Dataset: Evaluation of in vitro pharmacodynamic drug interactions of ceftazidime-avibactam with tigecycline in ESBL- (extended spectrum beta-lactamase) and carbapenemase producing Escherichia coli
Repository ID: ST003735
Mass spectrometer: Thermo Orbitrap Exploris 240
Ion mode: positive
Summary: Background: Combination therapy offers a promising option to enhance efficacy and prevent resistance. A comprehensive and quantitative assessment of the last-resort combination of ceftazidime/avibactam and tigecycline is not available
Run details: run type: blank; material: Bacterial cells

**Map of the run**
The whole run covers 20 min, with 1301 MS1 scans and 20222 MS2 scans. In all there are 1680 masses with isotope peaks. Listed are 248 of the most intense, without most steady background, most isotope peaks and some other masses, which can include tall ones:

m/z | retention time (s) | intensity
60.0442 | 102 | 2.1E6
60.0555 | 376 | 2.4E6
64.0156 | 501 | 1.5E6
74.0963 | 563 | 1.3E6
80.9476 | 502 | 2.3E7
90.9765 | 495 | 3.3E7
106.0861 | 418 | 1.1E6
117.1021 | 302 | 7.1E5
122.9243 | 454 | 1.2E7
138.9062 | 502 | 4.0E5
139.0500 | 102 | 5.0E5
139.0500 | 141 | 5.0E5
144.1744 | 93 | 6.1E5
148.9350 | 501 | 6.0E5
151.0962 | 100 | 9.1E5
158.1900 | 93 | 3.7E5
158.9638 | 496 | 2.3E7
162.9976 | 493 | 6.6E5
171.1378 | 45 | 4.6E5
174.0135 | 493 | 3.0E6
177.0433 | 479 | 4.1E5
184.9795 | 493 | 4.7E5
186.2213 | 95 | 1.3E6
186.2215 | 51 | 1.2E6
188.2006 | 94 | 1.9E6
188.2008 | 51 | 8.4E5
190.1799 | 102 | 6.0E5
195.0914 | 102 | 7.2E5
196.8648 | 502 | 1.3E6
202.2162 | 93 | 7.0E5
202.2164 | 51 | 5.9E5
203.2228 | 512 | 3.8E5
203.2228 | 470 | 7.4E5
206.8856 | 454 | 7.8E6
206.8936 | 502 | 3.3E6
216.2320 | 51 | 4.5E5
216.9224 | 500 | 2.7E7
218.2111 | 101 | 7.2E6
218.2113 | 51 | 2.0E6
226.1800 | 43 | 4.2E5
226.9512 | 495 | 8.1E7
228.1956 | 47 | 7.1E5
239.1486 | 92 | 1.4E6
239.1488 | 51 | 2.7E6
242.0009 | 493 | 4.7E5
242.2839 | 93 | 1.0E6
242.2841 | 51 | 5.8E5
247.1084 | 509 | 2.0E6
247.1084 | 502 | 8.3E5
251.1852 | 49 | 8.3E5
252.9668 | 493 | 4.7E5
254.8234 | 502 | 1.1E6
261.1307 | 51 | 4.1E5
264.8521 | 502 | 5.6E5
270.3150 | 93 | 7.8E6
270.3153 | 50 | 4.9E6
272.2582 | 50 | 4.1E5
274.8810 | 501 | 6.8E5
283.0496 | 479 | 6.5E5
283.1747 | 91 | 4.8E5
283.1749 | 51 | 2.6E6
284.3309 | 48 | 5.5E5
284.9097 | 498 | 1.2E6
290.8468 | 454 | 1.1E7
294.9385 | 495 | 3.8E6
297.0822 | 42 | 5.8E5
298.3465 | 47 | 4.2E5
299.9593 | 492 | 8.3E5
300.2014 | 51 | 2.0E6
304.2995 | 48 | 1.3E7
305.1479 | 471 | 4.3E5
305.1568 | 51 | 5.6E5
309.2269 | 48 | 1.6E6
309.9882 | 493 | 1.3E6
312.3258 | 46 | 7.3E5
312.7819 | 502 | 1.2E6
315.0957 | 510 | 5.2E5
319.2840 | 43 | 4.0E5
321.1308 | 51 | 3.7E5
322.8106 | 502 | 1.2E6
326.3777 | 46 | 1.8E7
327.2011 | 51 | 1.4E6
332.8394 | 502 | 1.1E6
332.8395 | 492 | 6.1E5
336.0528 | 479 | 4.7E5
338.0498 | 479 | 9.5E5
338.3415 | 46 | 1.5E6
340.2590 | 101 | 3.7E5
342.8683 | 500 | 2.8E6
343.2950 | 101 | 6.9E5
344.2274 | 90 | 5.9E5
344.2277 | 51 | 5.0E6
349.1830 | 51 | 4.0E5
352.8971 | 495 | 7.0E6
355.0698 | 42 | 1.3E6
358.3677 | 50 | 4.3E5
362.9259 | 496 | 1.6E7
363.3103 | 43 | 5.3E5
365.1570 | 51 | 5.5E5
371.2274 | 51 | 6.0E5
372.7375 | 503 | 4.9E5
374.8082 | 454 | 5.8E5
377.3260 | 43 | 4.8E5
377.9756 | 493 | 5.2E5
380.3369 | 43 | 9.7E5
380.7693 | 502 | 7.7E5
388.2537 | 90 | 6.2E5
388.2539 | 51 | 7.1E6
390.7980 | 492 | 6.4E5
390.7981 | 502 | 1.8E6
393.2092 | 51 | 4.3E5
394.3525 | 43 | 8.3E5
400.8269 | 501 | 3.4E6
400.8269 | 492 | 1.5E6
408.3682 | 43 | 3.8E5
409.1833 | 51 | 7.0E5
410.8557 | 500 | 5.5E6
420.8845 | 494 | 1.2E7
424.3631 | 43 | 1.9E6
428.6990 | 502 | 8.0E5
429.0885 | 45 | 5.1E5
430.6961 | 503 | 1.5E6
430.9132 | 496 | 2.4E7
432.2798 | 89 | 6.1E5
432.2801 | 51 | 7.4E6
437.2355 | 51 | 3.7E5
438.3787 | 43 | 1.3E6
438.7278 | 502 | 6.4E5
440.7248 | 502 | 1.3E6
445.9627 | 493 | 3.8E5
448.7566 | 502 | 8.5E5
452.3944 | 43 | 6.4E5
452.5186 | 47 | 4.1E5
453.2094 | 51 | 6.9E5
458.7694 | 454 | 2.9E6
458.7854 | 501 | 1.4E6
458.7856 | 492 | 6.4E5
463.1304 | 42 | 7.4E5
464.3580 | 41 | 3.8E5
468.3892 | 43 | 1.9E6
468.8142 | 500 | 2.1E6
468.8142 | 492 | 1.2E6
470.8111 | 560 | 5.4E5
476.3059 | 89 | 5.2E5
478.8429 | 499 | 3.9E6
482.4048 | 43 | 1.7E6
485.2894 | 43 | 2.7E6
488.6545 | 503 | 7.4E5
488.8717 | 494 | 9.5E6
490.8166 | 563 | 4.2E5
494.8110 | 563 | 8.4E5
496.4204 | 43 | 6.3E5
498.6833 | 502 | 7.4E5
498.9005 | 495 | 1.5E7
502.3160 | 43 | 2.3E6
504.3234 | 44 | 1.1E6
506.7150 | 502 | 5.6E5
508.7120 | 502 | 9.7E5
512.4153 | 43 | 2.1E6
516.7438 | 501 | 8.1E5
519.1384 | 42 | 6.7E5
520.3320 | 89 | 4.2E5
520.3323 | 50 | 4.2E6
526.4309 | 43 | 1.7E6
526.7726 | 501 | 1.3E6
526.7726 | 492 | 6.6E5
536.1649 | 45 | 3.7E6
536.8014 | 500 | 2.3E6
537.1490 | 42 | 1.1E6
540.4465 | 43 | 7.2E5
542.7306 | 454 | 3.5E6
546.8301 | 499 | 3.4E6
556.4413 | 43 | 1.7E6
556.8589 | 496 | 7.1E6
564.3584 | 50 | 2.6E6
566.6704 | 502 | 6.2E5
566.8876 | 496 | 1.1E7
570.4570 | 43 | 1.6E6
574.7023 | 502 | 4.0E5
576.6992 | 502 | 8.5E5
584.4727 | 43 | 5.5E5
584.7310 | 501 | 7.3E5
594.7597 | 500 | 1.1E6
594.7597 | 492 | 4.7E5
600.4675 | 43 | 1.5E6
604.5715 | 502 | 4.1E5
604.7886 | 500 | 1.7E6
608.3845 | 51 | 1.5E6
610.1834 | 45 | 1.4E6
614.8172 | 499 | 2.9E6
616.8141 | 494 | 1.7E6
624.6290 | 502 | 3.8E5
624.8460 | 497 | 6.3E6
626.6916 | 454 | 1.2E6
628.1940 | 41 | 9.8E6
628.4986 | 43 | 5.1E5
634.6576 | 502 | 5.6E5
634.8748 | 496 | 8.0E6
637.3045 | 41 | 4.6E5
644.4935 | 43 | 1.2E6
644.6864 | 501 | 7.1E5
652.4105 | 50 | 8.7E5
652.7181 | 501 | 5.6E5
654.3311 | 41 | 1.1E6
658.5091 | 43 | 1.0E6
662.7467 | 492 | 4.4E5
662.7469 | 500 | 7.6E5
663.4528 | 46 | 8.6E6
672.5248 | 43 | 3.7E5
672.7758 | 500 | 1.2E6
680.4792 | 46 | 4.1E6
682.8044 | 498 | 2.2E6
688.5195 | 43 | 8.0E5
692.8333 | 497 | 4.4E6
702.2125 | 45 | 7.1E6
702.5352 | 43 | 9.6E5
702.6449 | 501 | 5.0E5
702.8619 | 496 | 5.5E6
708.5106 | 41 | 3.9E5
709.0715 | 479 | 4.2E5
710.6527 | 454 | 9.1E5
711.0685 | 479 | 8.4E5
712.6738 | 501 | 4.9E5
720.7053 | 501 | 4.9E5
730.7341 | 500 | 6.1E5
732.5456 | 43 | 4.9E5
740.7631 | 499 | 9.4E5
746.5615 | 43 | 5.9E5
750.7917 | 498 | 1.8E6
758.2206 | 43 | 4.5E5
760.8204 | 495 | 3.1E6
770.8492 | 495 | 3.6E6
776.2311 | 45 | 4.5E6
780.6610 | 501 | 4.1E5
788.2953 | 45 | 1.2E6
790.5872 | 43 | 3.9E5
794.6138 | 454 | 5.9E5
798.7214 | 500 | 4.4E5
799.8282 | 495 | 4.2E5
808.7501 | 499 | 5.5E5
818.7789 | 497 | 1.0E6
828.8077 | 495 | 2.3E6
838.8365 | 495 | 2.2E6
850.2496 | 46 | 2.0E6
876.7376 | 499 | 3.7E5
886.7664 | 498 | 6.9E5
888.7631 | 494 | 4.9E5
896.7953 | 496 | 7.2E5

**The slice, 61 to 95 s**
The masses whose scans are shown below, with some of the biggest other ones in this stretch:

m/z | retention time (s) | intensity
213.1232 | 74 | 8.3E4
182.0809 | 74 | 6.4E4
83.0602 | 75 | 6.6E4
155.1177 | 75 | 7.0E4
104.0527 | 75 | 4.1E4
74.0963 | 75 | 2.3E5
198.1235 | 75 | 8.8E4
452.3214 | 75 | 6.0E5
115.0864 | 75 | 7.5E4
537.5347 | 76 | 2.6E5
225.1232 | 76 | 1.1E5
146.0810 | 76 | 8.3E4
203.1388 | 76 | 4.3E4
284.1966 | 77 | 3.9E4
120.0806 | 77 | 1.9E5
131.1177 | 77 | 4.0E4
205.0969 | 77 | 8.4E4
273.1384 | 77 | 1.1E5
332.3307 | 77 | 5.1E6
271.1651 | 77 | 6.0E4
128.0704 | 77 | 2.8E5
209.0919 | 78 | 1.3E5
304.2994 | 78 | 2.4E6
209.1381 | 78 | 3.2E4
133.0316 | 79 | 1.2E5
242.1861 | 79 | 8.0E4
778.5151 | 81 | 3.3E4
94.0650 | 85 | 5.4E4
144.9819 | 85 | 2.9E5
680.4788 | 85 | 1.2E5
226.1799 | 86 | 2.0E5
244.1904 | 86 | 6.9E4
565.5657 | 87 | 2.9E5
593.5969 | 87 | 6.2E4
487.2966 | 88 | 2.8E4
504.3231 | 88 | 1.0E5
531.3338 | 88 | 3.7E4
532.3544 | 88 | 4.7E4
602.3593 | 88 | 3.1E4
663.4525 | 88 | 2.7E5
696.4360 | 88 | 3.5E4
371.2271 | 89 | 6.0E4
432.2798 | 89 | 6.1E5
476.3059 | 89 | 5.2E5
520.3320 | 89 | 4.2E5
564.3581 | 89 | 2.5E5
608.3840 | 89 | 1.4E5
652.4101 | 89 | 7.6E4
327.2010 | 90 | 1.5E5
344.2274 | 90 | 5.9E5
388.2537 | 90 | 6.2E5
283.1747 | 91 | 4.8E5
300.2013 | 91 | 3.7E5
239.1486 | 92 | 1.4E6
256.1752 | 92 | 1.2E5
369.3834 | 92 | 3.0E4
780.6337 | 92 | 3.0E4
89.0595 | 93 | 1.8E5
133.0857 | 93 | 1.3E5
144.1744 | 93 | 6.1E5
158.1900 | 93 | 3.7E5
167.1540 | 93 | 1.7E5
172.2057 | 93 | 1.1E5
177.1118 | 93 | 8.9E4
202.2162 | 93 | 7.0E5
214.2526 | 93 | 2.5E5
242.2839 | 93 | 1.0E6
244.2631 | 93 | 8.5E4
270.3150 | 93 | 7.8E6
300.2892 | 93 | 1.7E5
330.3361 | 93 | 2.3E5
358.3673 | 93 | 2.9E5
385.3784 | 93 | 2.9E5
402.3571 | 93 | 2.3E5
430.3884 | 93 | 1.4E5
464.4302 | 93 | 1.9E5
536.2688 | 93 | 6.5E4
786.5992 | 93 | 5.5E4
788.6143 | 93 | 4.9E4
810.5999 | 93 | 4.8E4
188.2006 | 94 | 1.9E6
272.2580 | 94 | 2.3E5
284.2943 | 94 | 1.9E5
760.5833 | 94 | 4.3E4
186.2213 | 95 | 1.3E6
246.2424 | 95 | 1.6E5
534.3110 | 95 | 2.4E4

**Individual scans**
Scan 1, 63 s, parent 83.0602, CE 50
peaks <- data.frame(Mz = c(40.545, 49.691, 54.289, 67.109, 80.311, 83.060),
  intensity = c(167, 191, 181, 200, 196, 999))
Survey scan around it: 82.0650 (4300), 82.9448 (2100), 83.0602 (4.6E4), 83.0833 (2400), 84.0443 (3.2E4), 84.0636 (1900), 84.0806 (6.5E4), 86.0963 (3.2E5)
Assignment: The ion is C4H7N2+. May be an in-source fragment.

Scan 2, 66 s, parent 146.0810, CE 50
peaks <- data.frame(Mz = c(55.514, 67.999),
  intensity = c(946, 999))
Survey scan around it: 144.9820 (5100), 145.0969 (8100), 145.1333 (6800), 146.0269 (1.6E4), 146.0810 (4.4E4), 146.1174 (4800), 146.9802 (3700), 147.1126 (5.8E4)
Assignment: Ion formula probably C6H12NO3+. A better scan would help confirm this. Much of the strong signal is not assigned to this ion.

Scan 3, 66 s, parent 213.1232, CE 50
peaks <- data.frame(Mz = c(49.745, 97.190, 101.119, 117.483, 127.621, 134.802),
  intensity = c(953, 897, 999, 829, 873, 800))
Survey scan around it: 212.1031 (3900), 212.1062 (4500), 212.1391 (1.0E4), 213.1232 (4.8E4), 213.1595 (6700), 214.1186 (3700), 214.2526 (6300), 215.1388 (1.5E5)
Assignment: The ion is C10H17N2O3+. A better scan would help confirm this. Much of the strong signal is not assigned to this ion.

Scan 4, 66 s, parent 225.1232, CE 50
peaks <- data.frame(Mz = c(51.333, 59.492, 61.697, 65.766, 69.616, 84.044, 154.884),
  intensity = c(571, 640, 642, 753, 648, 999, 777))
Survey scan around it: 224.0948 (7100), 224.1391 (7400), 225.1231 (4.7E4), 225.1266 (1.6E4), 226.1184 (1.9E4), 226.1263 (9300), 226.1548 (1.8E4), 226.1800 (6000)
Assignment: The ion is C11H17N2O3+. A better scan would help confirm this. Much of the strong signal is not assigned to this ion.

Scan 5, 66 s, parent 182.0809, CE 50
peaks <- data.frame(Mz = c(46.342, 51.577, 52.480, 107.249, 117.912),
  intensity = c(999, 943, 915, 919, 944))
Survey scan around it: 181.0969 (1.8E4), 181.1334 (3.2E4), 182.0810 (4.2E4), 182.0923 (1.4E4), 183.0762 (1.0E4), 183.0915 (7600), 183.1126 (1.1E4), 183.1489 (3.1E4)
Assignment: The ion is C9H12NO3+. A better scan would help confirm this. Much of the strong signal is not assigned to this ion.

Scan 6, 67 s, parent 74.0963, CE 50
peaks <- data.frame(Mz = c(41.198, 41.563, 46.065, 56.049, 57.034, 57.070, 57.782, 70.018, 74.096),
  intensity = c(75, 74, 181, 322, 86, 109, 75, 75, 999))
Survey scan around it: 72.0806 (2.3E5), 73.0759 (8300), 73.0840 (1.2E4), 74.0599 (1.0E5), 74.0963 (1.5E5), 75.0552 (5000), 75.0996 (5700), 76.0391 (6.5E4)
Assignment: The ion is C4H12N+.

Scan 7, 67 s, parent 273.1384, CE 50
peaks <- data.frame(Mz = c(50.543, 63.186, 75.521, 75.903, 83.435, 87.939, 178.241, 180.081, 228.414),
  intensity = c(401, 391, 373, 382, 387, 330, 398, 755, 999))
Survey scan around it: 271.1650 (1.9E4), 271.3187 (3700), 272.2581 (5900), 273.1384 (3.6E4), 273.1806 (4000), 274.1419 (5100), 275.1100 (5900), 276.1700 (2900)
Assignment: The ion is C19H17N2+. A better scan would help confirm this. Much of the strong signal is not assigned to this ion.

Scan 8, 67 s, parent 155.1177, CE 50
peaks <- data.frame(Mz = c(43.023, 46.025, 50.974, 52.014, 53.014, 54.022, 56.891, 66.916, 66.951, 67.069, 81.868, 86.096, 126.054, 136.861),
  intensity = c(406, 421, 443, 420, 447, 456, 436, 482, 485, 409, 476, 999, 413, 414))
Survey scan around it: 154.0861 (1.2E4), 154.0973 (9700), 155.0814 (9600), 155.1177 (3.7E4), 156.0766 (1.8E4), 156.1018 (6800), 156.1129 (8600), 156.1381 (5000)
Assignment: Ion formula probably C8H15N2O+. Much of the strong signal is not assigned to this ion.

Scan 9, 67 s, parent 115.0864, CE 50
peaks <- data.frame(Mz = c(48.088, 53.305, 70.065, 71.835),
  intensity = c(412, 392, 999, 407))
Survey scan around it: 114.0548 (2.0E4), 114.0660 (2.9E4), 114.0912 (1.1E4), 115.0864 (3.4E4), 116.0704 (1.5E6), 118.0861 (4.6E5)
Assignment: The ion is C5H11N2O+. A better scan would help confirm this. Much of the strong signal is not assigned to this ion.

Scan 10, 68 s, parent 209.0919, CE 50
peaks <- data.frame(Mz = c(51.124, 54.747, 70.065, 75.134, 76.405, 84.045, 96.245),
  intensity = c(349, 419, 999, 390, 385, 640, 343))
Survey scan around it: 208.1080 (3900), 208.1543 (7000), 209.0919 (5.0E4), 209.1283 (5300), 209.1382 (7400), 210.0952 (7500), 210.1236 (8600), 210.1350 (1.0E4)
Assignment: The ion is C10H13N2O3+. A better scan would help confirm this. Much of the strong signal is not assigned to this ion.

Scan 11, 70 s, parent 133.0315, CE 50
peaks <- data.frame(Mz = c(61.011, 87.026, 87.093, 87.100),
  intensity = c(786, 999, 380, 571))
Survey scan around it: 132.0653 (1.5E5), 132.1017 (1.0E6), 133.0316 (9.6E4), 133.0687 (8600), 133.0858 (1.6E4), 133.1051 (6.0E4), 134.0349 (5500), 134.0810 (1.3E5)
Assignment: The ion is C5H9O2S+.
Peaks: 61.011: C2H5S+ (loss of C3H4O2); 87.026: C4H7S+ (loss of CH2O2)

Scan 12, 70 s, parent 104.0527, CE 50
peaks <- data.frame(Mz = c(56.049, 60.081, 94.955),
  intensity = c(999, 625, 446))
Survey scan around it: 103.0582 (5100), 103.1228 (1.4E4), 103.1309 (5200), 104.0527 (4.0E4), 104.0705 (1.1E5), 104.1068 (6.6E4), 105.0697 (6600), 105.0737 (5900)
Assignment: Ion C4H10NS+, likely [M+H]+ of C4H9NS; structure open. The spectrum may be mixed.
Peaks: 56.049: C3H6N+ (loss of CH4S); 60.081: C3H10N+ (loss of CS)

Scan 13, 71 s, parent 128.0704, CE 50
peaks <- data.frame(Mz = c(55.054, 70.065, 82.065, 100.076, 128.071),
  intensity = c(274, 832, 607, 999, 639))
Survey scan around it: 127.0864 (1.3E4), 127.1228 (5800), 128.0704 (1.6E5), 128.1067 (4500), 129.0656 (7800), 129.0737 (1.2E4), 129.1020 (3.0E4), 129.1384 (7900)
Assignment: The ion is C6H10NO2+.
Candidates for C6H9NO2 [M+H]+, with the chance of each: 5,6,7,7a-tetrahydro-3H-pyrrolo[1,2-c][1,3]oxazol-1-one, O=C1OCN2CCCC12 (0.21); other (0.79)
Peaks: 55.054: C4H7+ (loss of C2H3NO2); 70.065: C4H8N+ (loss of C2H2O2); 82.065: C5H8N+ (loss of CH2O2); 100.076: C5H10NO+ (loss of CO); 128.071: C6H10NO2+ precursor

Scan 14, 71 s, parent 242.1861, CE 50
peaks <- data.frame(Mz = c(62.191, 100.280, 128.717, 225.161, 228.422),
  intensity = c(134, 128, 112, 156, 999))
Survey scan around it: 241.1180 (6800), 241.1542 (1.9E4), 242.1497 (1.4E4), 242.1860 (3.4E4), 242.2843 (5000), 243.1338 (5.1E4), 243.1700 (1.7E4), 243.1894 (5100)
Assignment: The ion is C12H24N3O2+. A better scan would help confirm this. Much of the strong signal is not assigned to this ion.

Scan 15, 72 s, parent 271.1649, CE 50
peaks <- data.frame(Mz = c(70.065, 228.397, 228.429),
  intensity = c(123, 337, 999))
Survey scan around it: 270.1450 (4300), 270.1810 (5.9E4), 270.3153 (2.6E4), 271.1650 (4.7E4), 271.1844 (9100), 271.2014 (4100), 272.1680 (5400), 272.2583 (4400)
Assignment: The ion is C13H23N2O4+. A better scan would help confirm this. Much of the strong signal is not assigned to this ion.

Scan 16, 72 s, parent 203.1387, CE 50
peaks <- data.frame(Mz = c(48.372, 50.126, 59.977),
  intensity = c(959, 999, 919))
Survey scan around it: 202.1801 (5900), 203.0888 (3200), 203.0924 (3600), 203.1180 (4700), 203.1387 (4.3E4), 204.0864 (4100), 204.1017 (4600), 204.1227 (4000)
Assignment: The ion is C9H19N2O3+. A better scan would help confirm this. Much of the strong signal is not assigned to this ion.

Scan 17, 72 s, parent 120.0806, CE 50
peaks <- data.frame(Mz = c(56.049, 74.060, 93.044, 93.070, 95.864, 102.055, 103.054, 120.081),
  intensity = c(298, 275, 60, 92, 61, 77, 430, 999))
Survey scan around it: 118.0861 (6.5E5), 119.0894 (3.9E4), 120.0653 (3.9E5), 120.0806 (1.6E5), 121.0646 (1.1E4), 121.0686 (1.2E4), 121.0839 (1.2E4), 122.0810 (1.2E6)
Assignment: The ion is C8H10N+.
Peaks: 56.049: C3H6N+ (loss of C5H4); 93.070: C7H9+ (loss of HCN); 103.054: C8H7+ (loss of NH3); 120.081: C8H10N+ precursor

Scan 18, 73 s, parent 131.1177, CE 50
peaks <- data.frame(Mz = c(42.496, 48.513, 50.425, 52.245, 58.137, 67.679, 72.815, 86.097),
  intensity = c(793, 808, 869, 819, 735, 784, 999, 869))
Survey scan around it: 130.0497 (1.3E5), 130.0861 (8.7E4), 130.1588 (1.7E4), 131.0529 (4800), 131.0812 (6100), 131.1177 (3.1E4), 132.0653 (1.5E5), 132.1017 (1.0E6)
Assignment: The ion is C6H15N2O+. A better scan would help confirm this. Much of the strong signal is not assigned to this ion.

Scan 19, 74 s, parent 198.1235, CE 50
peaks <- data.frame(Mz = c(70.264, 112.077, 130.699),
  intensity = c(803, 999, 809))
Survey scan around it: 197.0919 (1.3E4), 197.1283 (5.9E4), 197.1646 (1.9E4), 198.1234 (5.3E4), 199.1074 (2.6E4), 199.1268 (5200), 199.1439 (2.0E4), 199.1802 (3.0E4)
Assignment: Ion formula probably C9H16N3O2+. A better scan would help confirm this. Much of the strong signal is not assigned to this ion.

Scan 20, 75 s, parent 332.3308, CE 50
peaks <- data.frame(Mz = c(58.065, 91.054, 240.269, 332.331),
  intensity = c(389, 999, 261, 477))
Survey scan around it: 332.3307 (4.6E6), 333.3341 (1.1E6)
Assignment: [M]+ of C23H42N: Benzyl-dimethyl-tetradecylammonium, CCCCCCCCCCCCCC[N+](C)(C)Cc1ccccc1, or an isomer much like it. Class: Benzene and substituted derivatives.
Peaks: 58.065: C3H8N+; 91.054: C7H7+; 240.269: C16H34N+ (loss of C7H8); 332.331: C23H42N+ precursor

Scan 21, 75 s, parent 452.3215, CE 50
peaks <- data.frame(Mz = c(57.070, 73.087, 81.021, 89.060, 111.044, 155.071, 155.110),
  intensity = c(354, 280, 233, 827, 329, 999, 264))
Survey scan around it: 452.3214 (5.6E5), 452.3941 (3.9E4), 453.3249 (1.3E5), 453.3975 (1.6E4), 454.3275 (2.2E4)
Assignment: The ion is C22H46NO8+.
Peaks: 57.070: C4H9+; 89.060: C4H9O2+; 111.044: C6H7O2+; 155.071: C8H11O3+

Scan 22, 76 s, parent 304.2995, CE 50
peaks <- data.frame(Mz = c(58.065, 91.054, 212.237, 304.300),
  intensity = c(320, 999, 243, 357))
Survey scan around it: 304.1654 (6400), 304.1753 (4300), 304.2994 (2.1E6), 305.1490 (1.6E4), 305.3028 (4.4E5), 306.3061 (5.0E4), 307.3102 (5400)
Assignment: [M]+ of C21H38N: Benzododecinium, CCCCCCCCCCCC[N+](C)(C)Cc1ccccc1, or an isomer much like it. Class: Benzene and substituted derivatives.
Peaks: 58.065: C3H8N+; 91.054: C7H7+; 212.237: C14H30N+ (loss of C7H8); 304.300: C21H38N+ precursor

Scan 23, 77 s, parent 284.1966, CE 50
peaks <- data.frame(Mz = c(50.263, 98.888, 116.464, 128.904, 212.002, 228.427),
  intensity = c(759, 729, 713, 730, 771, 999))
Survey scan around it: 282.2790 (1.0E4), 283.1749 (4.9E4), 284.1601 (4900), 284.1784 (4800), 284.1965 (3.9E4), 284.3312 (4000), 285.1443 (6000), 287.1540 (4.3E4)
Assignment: Ion formula probably C14H26N3O3+. Another ion of the same compound would help confirm this. Much of the strong signal is not assigned to this ion.

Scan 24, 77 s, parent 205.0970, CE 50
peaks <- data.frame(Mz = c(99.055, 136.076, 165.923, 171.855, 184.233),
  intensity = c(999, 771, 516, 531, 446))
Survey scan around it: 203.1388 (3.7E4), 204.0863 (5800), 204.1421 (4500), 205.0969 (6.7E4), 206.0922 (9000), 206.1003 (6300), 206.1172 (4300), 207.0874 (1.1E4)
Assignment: Ion formula probably C11H13N2O2+.
Peaks: 99.055: C4H7N2O+; 136.076: C8H10NO+ (loss of C3H3NO)

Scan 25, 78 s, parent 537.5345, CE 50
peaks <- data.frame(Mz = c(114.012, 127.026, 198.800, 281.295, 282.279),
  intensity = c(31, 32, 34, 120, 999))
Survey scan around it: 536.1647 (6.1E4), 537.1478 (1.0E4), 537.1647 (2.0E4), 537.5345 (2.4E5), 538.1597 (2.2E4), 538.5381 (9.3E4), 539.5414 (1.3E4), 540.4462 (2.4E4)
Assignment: The ion is C34H69N2O2+. Class: Fatty Acyls.
Peaks: 281.295: C18H37N2+; 282.279: C18H36NO+

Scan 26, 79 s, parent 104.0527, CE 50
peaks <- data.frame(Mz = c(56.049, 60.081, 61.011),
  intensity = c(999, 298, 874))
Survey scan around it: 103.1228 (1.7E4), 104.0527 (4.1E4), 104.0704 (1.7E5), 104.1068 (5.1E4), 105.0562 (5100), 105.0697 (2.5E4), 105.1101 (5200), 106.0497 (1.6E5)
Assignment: Ion C4H10NS+, likely [M+H]+ of C4H9NS; structure open.
Candidates for C4H9NS [M+H]+, with the chance of each: CSCCC=N (in silico) (0.17); 1-(methylsulfanylmethyl)aziridine, CSCN1CC1 (0.10); N-(methylsulfanylmethyl)ethenamine, C=CNCSC (0.05); other (0.68)
Peaks: 56.049: C3H6N+ (loss of CH4S); 60.081: C3H10N+ (loss of CS); 61.011: C2H5S+ (loss of C2H5N)

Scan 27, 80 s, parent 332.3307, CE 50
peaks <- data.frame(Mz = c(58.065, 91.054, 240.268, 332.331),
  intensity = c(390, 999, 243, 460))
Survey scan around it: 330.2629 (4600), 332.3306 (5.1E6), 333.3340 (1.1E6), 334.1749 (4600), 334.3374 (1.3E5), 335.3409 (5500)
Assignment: [M]+ of C23H42N: Benzyl-dimethyl-tetradecylammonium, CCCCCCCCCCCCCC[N+](C)(C)Cc1ccccc1, or an isomer much like it. Class: Benzene and substituted derivatives.
Peaks: 58.065: C3H8N+; 91.054: C7H7+; 240.268: C16H34N+ (loss of C7H8); 332.331: C23H42N+ precursor

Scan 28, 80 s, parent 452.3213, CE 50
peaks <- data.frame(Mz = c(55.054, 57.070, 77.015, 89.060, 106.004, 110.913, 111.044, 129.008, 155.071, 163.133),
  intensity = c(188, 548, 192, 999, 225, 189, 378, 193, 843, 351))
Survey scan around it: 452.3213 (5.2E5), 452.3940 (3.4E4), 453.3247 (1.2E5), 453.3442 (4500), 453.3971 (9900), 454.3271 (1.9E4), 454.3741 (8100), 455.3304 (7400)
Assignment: [M+NH4]+ of C22H42O8: Bis[2-(2-butoxyethoxy)ethyl] hexandioate, CCCCOCCOCCOC(=O)CCCCC(=O)OCCOCCOCCCC, or an isomer much like it.
Candidates for C22H42O8 [M+NH4]+, with the chance of each: Bis[2-(2-butoxyethoxy)ethyl] hexandioate, CCCCOCCOCCOC(=O)CCCCC(=O)OCCOCCOCCCC (0.40); other (0.60)
Peaks: 55.054: C4H7+; 57.070: C4H9+; 89.060: C4H9O2+; 111.044: C6H7O2+; 155.071: C8H11O3+; 163.133: C8H19O3+

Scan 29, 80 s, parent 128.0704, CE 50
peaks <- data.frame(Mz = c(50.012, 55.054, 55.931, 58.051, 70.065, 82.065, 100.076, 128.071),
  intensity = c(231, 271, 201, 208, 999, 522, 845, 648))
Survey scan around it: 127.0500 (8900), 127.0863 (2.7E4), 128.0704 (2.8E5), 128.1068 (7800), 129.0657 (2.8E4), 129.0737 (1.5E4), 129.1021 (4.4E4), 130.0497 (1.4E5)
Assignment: The ion is C6H10NO2+.
Candidates for C6H9NO2 [M+H]+, with the chance of each: 5,6,7,7a-tetrahydro-3H-pyrrolo[1,2-c][1,3]oxazol-1-one, O=C1OCN2CCCC12 (0.21); other (0.79)
Peaks: 55.054: C4H7+ (loss of C2H3NO2); 70.065: C4H8N+ (loss of C2H2O2); 82.065: C5H8N+ (loss of CH2O2); 100.076: C5H10NO+ (loss of CO); 128.071: C6H10NO2+ precursor

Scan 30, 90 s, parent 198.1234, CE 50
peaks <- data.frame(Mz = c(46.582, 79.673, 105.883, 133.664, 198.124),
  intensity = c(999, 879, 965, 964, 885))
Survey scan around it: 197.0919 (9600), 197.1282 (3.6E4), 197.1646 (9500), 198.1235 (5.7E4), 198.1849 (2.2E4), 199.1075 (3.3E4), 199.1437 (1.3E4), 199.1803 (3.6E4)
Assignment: Ion formula probably C9H16N3O2+. A better scan would help confirm this. Much of the strong signal is not assigned to this ion.

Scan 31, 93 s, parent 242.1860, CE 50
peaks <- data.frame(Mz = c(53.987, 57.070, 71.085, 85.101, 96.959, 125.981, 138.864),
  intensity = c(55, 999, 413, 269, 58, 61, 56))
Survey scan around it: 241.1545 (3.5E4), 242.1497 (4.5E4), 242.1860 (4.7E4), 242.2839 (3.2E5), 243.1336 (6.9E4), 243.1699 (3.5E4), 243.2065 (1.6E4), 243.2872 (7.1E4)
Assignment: The ion is C12H24N3O2+. A better scan would help confirm this. The spectrum may be mixed.
Candidates for C12H23N3O2 [M+H]+, with the chance of each: 3-(4-aminobutyl)-6-(2-methylpropyl)piperazine-2,5-dione, CC(C)CC1NC(=O)C(CCCCN)NC1=O (0.33); 3-(4-aminobutyl)-6-[(2S)-butan-2-yl]piperazine-2,5-dione, CCC(C)C1NC(=O)C(CCCCN)NC1=O (in silico) (0.08); other (0.59)
Peaks: 57.070: C4H9+; 71.085: C5H11+; 85.101: C6H13+

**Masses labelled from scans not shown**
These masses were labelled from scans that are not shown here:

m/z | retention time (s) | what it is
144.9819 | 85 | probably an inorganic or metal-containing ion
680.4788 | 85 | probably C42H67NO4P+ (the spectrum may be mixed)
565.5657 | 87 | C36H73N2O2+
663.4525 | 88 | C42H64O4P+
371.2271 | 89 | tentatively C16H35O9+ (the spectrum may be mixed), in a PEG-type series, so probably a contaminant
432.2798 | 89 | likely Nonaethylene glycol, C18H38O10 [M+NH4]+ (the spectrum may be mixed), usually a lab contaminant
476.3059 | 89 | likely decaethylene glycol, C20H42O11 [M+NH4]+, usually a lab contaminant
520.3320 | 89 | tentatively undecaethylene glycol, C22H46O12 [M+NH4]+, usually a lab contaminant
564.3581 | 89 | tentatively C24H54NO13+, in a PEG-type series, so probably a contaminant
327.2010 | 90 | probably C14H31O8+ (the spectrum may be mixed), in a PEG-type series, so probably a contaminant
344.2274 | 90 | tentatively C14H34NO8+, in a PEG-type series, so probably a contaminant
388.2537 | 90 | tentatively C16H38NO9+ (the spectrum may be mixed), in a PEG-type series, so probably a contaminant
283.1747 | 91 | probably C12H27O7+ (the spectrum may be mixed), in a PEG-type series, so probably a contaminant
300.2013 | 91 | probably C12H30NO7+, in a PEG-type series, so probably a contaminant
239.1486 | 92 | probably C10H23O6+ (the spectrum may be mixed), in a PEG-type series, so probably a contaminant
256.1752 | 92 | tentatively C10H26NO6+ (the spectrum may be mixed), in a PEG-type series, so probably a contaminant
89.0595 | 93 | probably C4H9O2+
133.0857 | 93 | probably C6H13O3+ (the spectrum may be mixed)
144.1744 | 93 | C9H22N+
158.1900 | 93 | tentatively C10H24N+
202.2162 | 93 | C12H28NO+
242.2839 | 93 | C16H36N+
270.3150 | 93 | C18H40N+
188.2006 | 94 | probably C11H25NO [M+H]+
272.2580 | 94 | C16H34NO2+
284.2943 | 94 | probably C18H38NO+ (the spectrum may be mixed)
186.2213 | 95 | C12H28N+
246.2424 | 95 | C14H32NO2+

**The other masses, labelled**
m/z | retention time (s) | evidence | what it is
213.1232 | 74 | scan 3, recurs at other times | probably C10H17N2O3+ (the spectrum may be mixed) (perhaps background, or a peak's tail)
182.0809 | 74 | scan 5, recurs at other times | probably C9H12NO3+ (the spectrum may be mixed) (perhaps background, or a peak's tail)
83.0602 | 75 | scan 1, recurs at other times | probably C4H7N2+ (perhaps background, or a peak's tail)
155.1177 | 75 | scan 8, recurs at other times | tentatively C8H15N2O+ (the spectrum may be mixed) (perhaps background, or a peak's tail)
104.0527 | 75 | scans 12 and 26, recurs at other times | probably C4H9NS [M+H]+ (the spectrum may be mixed) (perhaps background, or a peak's tail)
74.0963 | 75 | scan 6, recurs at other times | probably C4H12N+ (perhaps background, or a peak's tail)
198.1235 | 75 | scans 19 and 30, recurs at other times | tentatively C9H16N3O2+ (the spectrum may be mixed) (perhaps background, or a peak's tail)
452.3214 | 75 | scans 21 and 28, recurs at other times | Bis[2-(2-butoxyethoxy)ethyl] hexandioate or an isomer, C22H42O8 [M+NH4]+, usually a lab contaminant (perhaps background, or a peak's tail)
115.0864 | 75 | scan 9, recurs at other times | probably C5H11N2O+ (the spectrum may be mixed) (perhaps background, or a peak's tail)
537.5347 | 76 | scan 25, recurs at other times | C34H69N2O2+ (perhaps background, or a peak's tail)
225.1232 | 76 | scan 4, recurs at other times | probably C11H17N2O3+ (the spectrum may be mixed) (perhaps background, or a peak's tail)
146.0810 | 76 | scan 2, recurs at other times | tentatively C6H12NO3+ (the spectrum may be mixed) (perhaps background, or a peak's tail)
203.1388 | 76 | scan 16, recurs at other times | probably C9H19N2O3+ (the spectrum may be mixed) (perhaps background, or a peak's tail)
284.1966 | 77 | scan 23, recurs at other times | tentatively C14H26N3O3+ (the spectrum may be mixed) (perhaps background, or a peak's tail)
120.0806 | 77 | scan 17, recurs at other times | C8H10N+ (perhaps background, or a peak's tail)
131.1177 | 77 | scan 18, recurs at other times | probably C6H15N2O+ (the spectrum may be mixed) (perhaps background, or a peak's tail)
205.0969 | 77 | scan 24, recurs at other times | tentatively C11H13N2O2+ (perhaps background, or a peak's tail)
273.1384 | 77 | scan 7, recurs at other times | probably C19H17N2+ (the spectrum may be mixed) (perhaps background, or a peak's tail)
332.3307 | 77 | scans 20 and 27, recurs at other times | Benzyl-dimethyl-tetradecylammonium or an isomer, C23H42N [M]+, usually a lab contaminant (perhaps background, or a peak's tail)
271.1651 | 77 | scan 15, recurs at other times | probably C13H23N2O4+ (the spectrum may be mixed) (perhaps background, or a peak's tail)
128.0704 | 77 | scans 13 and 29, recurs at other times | C6H10NO2+ (perhaps background, or a peak's tail)
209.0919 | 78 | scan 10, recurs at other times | probably C10H13N2O3+ (the spectrum may be mixed) (perhaps background, or a peak's tail)
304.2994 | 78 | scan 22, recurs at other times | Benzododecinium or an isomer, C21H38N [M]+, usually a lab contaminant (perhaps background, or a peak's tail)
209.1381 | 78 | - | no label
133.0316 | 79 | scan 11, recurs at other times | C5H9O2S+ (perhaps background, or a peak's tail)
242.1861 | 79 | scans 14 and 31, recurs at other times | probably C12H24N3O2+ (the spectrum may be mixed) (perhaps background, or a peak's tail)
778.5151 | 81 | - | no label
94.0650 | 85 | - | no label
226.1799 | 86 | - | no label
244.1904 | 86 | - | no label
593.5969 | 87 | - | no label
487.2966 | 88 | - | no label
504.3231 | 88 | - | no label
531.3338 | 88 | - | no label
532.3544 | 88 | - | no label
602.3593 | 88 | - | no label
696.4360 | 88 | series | probably an ethoxylated polymer, one of a series with steps of C2H4O
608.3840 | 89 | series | probably an ethoxylated polymer, one of a series with steps of C2H4O
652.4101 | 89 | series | probably an ethoxylated polymer, one of a series with steps of C2H4O
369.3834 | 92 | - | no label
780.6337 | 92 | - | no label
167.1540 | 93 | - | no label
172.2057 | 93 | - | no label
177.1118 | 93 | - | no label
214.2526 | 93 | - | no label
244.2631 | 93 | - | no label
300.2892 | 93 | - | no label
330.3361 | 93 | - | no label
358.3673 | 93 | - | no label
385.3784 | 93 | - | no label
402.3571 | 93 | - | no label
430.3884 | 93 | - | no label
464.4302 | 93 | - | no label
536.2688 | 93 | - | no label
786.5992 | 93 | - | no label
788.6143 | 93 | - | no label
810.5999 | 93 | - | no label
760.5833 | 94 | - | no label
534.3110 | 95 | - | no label